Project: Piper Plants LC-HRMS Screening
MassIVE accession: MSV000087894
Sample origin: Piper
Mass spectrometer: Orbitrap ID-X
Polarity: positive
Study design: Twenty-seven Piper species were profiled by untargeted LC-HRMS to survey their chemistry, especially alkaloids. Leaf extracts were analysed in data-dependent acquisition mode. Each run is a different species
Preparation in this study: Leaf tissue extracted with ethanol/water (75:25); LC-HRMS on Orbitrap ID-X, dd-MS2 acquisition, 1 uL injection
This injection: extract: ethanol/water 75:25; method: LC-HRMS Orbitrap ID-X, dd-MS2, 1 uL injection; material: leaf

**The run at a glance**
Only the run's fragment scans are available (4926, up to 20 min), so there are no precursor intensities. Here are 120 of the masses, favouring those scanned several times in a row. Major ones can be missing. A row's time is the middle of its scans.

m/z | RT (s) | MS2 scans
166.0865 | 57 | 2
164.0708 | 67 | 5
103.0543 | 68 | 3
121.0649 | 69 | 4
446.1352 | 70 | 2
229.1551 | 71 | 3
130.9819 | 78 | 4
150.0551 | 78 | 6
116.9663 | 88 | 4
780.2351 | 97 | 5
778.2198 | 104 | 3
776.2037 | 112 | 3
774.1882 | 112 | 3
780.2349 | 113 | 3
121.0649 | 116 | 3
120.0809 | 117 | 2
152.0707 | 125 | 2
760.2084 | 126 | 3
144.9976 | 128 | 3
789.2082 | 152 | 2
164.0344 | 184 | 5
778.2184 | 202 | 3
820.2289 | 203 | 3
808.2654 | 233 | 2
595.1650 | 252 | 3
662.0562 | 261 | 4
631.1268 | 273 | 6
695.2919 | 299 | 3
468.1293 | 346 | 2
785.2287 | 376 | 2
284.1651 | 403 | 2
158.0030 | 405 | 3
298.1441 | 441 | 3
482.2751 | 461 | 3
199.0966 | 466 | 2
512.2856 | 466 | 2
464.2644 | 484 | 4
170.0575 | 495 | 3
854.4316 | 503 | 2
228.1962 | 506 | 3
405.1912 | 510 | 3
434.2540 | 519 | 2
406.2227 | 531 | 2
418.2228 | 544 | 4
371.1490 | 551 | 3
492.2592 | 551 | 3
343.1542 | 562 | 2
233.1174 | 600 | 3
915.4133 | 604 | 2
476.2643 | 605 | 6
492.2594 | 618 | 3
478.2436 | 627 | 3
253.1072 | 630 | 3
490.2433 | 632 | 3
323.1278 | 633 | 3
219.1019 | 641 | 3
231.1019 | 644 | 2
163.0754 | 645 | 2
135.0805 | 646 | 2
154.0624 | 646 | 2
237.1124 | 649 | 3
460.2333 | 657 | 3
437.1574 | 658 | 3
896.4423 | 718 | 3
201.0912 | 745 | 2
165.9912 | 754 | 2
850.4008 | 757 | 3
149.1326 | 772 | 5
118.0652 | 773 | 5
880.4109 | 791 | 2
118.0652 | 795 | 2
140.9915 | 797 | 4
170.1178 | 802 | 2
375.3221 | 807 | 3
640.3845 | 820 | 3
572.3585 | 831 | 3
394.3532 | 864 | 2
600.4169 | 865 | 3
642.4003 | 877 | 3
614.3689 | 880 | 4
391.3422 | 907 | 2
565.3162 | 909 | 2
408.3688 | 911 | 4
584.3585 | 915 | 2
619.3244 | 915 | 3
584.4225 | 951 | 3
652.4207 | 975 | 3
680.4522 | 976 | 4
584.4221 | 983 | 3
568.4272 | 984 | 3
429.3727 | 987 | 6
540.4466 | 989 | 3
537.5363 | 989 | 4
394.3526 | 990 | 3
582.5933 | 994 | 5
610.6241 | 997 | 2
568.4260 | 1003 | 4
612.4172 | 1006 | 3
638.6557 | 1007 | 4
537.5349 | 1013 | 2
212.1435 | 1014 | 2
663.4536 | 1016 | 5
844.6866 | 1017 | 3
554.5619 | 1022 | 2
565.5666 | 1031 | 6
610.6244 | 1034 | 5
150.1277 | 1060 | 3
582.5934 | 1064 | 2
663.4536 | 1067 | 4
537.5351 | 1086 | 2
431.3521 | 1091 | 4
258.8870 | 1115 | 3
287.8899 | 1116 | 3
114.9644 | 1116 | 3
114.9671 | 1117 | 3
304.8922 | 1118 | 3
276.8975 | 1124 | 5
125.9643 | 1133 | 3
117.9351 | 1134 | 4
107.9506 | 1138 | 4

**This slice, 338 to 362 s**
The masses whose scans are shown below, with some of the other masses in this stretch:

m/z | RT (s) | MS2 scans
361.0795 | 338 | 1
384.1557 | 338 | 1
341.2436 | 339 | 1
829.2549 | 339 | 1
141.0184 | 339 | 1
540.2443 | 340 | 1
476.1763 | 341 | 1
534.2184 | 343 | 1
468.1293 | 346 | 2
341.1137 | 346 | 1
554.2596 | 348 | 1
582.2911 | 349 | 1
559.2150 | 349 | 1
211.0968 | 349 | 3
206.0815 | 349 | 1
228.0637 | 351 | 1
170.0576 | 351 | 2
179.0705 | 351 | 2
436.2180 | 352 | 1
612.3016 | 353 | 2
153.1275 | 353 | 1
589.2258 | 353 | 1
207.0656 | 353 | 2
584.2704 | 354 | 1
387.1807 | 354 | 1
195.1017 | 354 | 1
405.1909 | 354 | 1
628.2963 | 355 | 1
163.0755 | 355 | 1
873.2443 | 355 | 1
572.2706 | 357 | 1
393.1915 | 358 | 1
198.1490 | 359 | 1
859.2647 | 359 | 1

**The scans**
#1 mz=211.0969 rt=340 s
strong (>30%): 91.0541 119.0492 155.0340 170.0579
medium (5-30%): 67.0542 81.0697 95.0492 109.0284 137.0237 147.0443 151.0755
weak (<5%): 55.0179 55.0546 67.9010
Ion C11H15O4+, likely [M+H]+ of C11H14O4; structure open.
Fragment ions: 55.0179 C3H3O+; 55.0546 C4H7+; 67.0542 C5H7+; 81.0697 C6H9+; 91.0541 C7H7+; 95.0492 C6H7O+; 109.0284 C6H5O2+; 119.0492 C8H7O+ (loss of C3H8O3); 137.0237 C7H5O3+ (loss of C4H10O); 147.0443 C9H7O2+; 151.0755 C9H11O2+ (loss of C2H4O2); 155.0340 C7H7O4+ (loss of C4H8); 170.0579 C8H10O4+•

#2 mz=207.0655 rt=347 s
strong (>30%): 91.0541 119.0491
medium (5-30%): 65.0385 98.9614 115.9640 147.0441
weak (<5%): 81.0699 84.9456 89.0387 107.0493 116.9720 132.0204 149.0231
The ion is C11H11O4+. Likely class: Cinnamic acids and derivatives.
Fragment ions: 65.0385 C5H5+; 91.0541 C7H7+; 119.0491 C8H7O+ (loss of C3H4O3); 147.0441 C9H7O2+ (loss of C2H4O2)

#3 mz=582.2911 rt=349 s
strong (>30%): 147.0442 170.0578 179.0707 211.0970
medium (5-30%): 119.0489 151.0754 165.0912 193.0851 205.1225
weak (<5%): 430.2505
Ion formula probably C29H44NO11+.
Fragment ions: 119.0489 C8H7O+; 147.0442 C9H7O2+; 151.0754 C9H11O2+; 165.0912 C10H13O2+; 170.0578 C8H10O4+•; 179.0707 C10H11O3+; 193.0851 C11H13O3+; 205.1225 C13H17O2+; 211.0970 C11H15O4+

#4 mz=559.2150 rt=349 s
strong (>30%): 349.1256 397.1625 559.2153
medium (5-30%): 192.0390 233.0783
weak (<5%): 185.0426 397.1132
Ion C27H36NaO11+, likely [M+Na]+ of C27H36O11; structure open.
Fragment ions: 192.0390 C8H9NaO4+•; 233.0783 C11H14NaO4+; 349.1256 C16H22NaO7+; 397.1625 C21H26NaO6+; 559.2153 C27H36NaO11+ precursor
Chance of each structure for C27H36O11 [M+Na]+: 16% COc1cc(CC(C)Oc2c(OC)cc(C=CCO)cc2OC)ccc1OC1OC(CO)C(O)C(O)C1O (in silico); 84% none of these

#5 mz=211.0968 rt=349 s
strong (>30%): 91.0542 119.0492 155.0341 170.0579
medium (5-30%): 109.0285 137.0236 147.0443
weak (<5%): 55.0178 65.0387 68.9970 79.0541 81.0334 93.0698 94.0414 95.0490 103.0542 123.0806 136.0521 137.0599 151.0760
The ion is C11H15O4+.
Fragment ions: 81.0334 C5H5O+; 91.0542 C7H7+; 109.0285 C6H5O2+; 119.0492 C8H7O+ (loss of C3H8O3); 137.0236 C7H5O3+ (loss of C4H10O); 147.0443 C9H7O2+; 155.0341 C7H7O4+ (loss of C4H8); 170.0579 C8H10O4+•

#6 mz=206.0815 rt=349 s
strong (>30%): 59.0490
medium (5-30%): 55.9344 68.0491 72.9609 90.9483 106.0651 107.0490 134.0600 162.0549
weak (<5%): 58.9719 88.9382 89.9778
Ion formula probably C11H12NO3+.
Fragment ions: 59.0490 C3H7O+; 68.0491 C4H6N+; 106.0651 C7H8N+; 107.0490 C7H7O+ (loss of C4H5NO2); 134.0600 C8H8NO+ (loss of C3H4O2); 162.0549 C9H8NO2+ (loss of C2H4O)

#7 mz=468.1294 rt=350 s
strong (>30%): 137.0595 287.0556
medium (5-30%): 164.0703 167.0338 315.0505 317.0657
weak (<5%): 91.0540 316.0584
Formula candidates: C24H22NO9+, score 0.87. Under C24H22NO9+: peaks explained: 317.0657 C16H13O7+, 315.0505 C16H11O7+, 287.0556 C15H11O6+, 167.0338 C8H7O4+, 164.0703 C9H10NO2+, 137.0595 C8H9O2+, 91.0540 C7H7+.

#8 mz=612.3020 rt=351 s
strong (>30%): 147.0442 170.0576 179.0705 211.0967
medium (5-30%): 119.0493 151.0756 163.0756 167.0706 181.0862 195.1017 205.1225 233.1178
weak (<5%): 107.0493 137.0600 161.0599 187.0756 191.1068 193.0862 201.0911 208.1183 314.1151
Ion C30H46NO12+, likely [M+NH4]+ of C30H42O12; structure open.
Fragment ions: 119.0493 C8H7O+; 147.0442 C9H7O2+; 151.0756 C9H11O2+; 163.0756 C10H11O2+; 167.0706 C9H11O3+; 170.0576 C8H10O4+•; 179.0705 C10H11O3+; 181.0862 C10H13O3+; 195.1017 C11H15O3+; 205.1225 C13H17O2+; 211.0967 C11H15O4+; 233.1178 C14H17O3+

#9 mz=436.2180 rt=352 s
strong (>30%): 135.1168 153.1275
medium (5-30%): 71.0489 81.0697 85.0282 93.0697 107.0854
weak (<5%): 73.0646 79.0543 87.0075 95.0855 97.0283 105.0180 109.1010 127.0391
Ion C19H34NO10+, likely [M+NH4]+ of C19H30O10; structure open.
Fragment ions: 71.0489 C4H7O+; 81.0697 C6H9+; 85.0282 C4H5O2+; 93.0697 C7H9+; 95.0855 C7H11+; 107.0854 C8H11+; 135.1168 C10H15+; 153.1275 C10H17O+

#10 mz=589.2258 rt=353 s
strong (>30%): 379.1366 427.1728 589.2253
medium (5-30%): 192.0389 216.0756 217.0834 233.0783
Ion C28H38NaO12+, likely [M+Na]+ of C28H38O12; structure open.
Fragment ions: 192.0389 C8H9NaO4+•; 217.0834 C11H14NaO3+; 233.0783 C11H14NaO4+; 379.1366 C17H24NaO8+; 427.1728 C22H28NaO7+; 589.2253 C28H38NaO12+ precursor

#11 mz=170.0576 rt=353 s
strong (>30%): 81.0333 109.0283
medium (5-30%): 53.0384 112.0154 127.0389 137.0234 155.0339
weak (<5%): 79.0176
Formula candidates: C4H13NO4P+, score 0.63. Under C4H13NO4P+: fragments: 112.0154 CH7NO3P+, 53.0384 C4H5+.

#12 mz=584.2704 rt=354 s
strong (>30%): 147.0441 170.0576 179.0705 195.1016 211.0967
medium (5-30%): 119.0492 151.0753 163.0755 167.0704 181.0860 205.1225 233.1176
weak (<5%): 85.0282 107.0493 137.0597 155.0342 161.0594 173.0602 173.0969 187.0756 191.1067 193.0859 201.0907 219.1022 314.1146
Comes out with scan 10, and together they fit one molecule, C28H38O12, as [M+Na]+ there and [M+NH4]+ here. The ion is then C28H42NO12+.
Fragment ions: 119.0492 C8H7O+; 147.0441 C9H7O2+; 151.0753 C9H11O2+; 163.0755 C10H11O2+; 167.0704 C9H11O3+; 170.0576 C8H10O4+•; 179.0705 C10H11O3+; 181.0860 C10H13O3+; 187.0756 C12H11O2+; 195.1016 C11H15O3+; 201.0907 C13H13O2+; 205.1225 C13H17O2+; 211.0967 C11H15O4+; 233.1176 C14H17O3+

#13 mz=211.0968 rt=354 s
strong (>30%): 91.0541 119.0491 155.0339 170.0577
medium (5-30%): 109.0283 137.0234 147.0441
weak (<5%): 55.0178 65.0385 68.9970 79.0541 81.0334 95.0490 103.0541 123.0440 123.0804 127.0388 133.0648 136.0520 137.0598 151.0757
The ion is C11H15O4+.
Fragment ions: 91.0541 C7H7+; 109.0283 C6H5O2+; 119.0491 C8H7O+ (loss of C3H8O3); 137.0234 C7H5O3+ (loss of C4H10O); 147.0441 C9H7O2+; 155.0339 C7H7O4+ (loss of C4H8); 170.0577 C8H10O4+•

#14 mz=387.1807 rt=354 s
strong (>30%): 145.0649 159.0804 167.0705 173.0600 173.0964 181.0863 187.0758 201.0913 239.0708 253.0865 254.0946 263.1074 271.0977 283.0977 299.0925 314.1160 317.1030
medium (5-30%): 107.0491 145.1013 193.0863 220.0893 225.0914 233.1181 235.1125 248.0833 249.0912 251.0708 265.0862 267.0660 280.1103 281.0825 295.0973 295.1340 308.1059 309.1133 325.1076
The ion is C22H27O6+.
Fragment ions: 107.0491 C7H7O+; 145.0649 C10H9O+; 145.1013 C11H13+; 159.0804 C11H11O+; 167.0705 C9H11O3+; 173.0600 C11H9O2+; 173.0964 C12H13O+; 181.0863 C10H13O3+; 187.0758 C12H11O2+; 193.0863 C11H13O3+; 201.0913 C13H13O2+; 225.0914 C15H13O2+; 235.1125 C17H15O+; 239.0708 C15H11O3+; 253.0865 C16H13O3+; 325.1076 C19H17O5+

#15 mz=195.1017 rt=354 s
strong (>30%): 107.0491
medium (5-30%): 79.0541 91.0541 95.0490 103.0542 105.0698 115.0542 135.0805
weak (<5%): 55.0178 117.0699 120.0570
The ion is C11H15O3+. Likely class: Phenols.
Fragment ions: 79.0541 C6H7+; 91.0541 C7H7+; 95.0490 C6H7O+; 103.0542 C8H7+ (loss of C3H8O3); 105.0698 C8H9+ (loss of C3H6O3); 107.0491 C7H7O+ (loss of C4H8O2); 115.0542 C9H7+; 135.0805 C9H11O+ (loss of C2H4O2)

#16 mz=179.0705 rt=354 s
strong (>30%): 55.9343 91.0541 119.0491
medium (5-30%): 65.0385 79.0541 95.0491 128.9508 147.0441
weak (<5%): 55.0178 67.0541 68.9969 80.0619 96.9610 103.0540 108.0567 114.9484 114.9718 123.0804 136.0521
The ion is C10H11O3+.
Fragment ions: 65.0385 C5H5+; 79.0541 C6H7+; 91.0541 C7H7+ (loss of C3H4O3); 95.0491 C6H7O+ (loss of C4H4O2); 119.0491 C8H7O+ (loss of C2H4O2); 147.0441 C9H7O2+ (loss of CH4O)
Chance of each structure for C10H10O3 [M+H]+: 5% Coniferyl aldehyde, COc1cc(C=CC=O)ccc1O; 5% CC=CC1=CC(=O)C(OC)=CC1=O (in silico); 90% none of these

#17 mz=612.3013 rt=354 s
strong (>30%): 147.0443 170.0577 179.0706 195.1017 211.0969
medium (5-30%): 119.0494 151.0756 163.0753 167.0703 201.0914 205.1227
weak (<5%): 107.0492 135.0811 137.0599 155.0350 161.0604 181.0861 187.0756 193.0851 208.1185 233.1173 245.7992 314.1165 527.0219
Ion C30H46NO12+, likely [M+NH4]+ of C30H42O12; structure open.
Fragment ions: 119.0494 C8H7O+; 147.0443 C9H7O2+; 151.0756 C9H11O2+; 163.0753 C10H11O2+; 167.0703 C9H11O3+; 170.0577 C8H10O4+•; 179.0706 C10H11O3+; 181.0861 C10H13O3+; 195.1017 C11H15O3+; 201.0914 C13H13O2+; 205.1227 C13H17O2+; 208.1185 C8H18NO5+; 211.0969 C11H15O4+; 314.1165 C21H16NO2+

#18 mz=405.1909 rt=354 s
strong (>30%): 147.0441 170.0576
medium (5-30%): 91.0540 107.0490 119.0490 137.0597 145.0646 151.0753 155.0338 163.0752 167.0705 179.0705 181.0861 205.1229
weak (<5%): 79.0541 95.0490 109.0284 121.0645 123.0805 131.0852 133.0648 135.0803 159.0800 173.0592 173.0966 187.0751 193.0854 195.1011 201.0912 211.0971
Ion C22H29O7+, likely [M+H]+ of C22H28O7; structure open.
Fragment ions: 91.0540 C7H7+; 107.0490 C7H7O+; 119.0490 C8H7O+; 137.0597 C8H9O2+; 145.0646 C10H9O+; 147.0441 C9H7O2+; 151.0753 C9H11O2+; 155.0338 C7H7O4+; 163.0752 C10H11O2+; 167.0705 C9H11O3+; 170.0576 C8H10O4+•; 179.0705 C10H11O3+; 181.0861 C10H13O3+; 205.1229 C13H17O2+

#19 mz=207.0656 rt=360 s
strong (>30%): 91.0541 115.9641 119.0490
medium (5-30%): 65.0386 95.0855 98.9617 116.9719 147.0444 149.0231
The ion is C11H11O4+.
Fragment ions: 65.0386 C5H5+; 91.0541 C7H7+; 119.0490 C8H7O+ (loss of C3H4O3); 147.0444 C9H7O2+ (loss of C2H4O2); 149.0231 C8H5O3+ (loss of C3H6O)

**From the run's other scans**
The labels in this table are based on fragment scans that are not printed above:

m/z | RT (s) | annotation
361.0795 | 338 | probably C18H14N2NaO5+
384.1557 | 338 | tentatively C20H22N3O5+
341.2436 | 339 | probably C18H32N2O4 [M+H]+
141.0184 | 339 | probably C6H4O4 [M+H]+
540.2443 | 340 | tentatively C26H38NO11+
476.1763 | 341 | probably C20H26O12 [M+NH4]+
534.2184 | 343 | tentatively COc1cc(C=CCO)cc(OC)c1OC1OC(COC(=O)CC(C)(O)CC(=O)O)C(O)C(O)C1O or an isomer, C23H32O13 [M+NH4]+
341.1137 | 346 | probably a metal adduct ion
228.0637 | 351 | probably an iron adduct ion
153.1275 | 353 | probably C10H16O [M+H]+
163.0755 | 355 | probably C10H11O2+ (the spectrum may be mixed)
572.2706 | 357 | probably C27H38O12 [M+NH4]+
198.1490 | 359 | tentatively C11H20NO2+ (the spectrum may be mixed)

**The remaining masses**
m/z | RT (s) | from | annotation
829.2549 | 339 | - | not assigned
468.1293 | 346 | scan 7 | not assigned
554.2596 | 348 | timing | probably [M+NH4]+ of the molecule that gives 559.2150 (C27H36O11)
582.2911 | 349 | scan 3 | tentatively C29H44NO11+
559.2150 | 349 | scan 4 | probably C27H36O11 [M+Na]+
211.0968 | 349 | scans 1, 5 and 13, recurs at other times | probably C11H14O4 [M+H]+ (perhaps background, or a peak's tail)
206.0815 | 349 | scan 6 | tentatively C11H12NO3+
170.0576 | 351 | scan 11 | not assigned
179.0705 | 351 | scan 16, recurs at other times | C10H11O3+ (perhaps background, or a peak's tail)
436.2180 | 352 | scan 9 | probably C19H30O10 [M+NH4]+
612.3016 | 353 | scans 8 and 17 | probably C30H42O12 [M+NH4]+
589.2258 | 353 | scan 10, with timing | probably [M+Na]+ of the molecule that gives 584.2704 (C28H38O12)
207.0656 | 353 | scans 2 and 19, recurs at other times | C11H11O4+ (perhaps background, or a peak's tail)
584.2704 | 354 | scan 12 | probably C28H38O12 [M+NH4]+
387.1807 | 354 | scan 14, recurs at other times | C22H27O6+ (perhaps background, or a peak's tail)
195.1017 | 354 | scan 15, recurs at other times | C11H15O3+ (perhaps background, or a peak's tail)
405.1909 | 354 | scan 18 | probably C22H28O7 [M+H]+
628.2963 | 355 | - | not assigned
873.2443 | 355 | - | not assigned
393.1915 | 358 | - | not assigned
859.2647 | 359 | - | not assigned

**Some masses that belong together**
- At 349 s, 2 masses probably come from one molecule, C27H36O11: 559.2150 [M+Na]+ and 554.2596 [M+NH4]+.
- At 354 s, 2 masses probably come from one molecule, C28H38O12: 584.2704 [M+NH4]+ and 589.2258 [M+Na]+.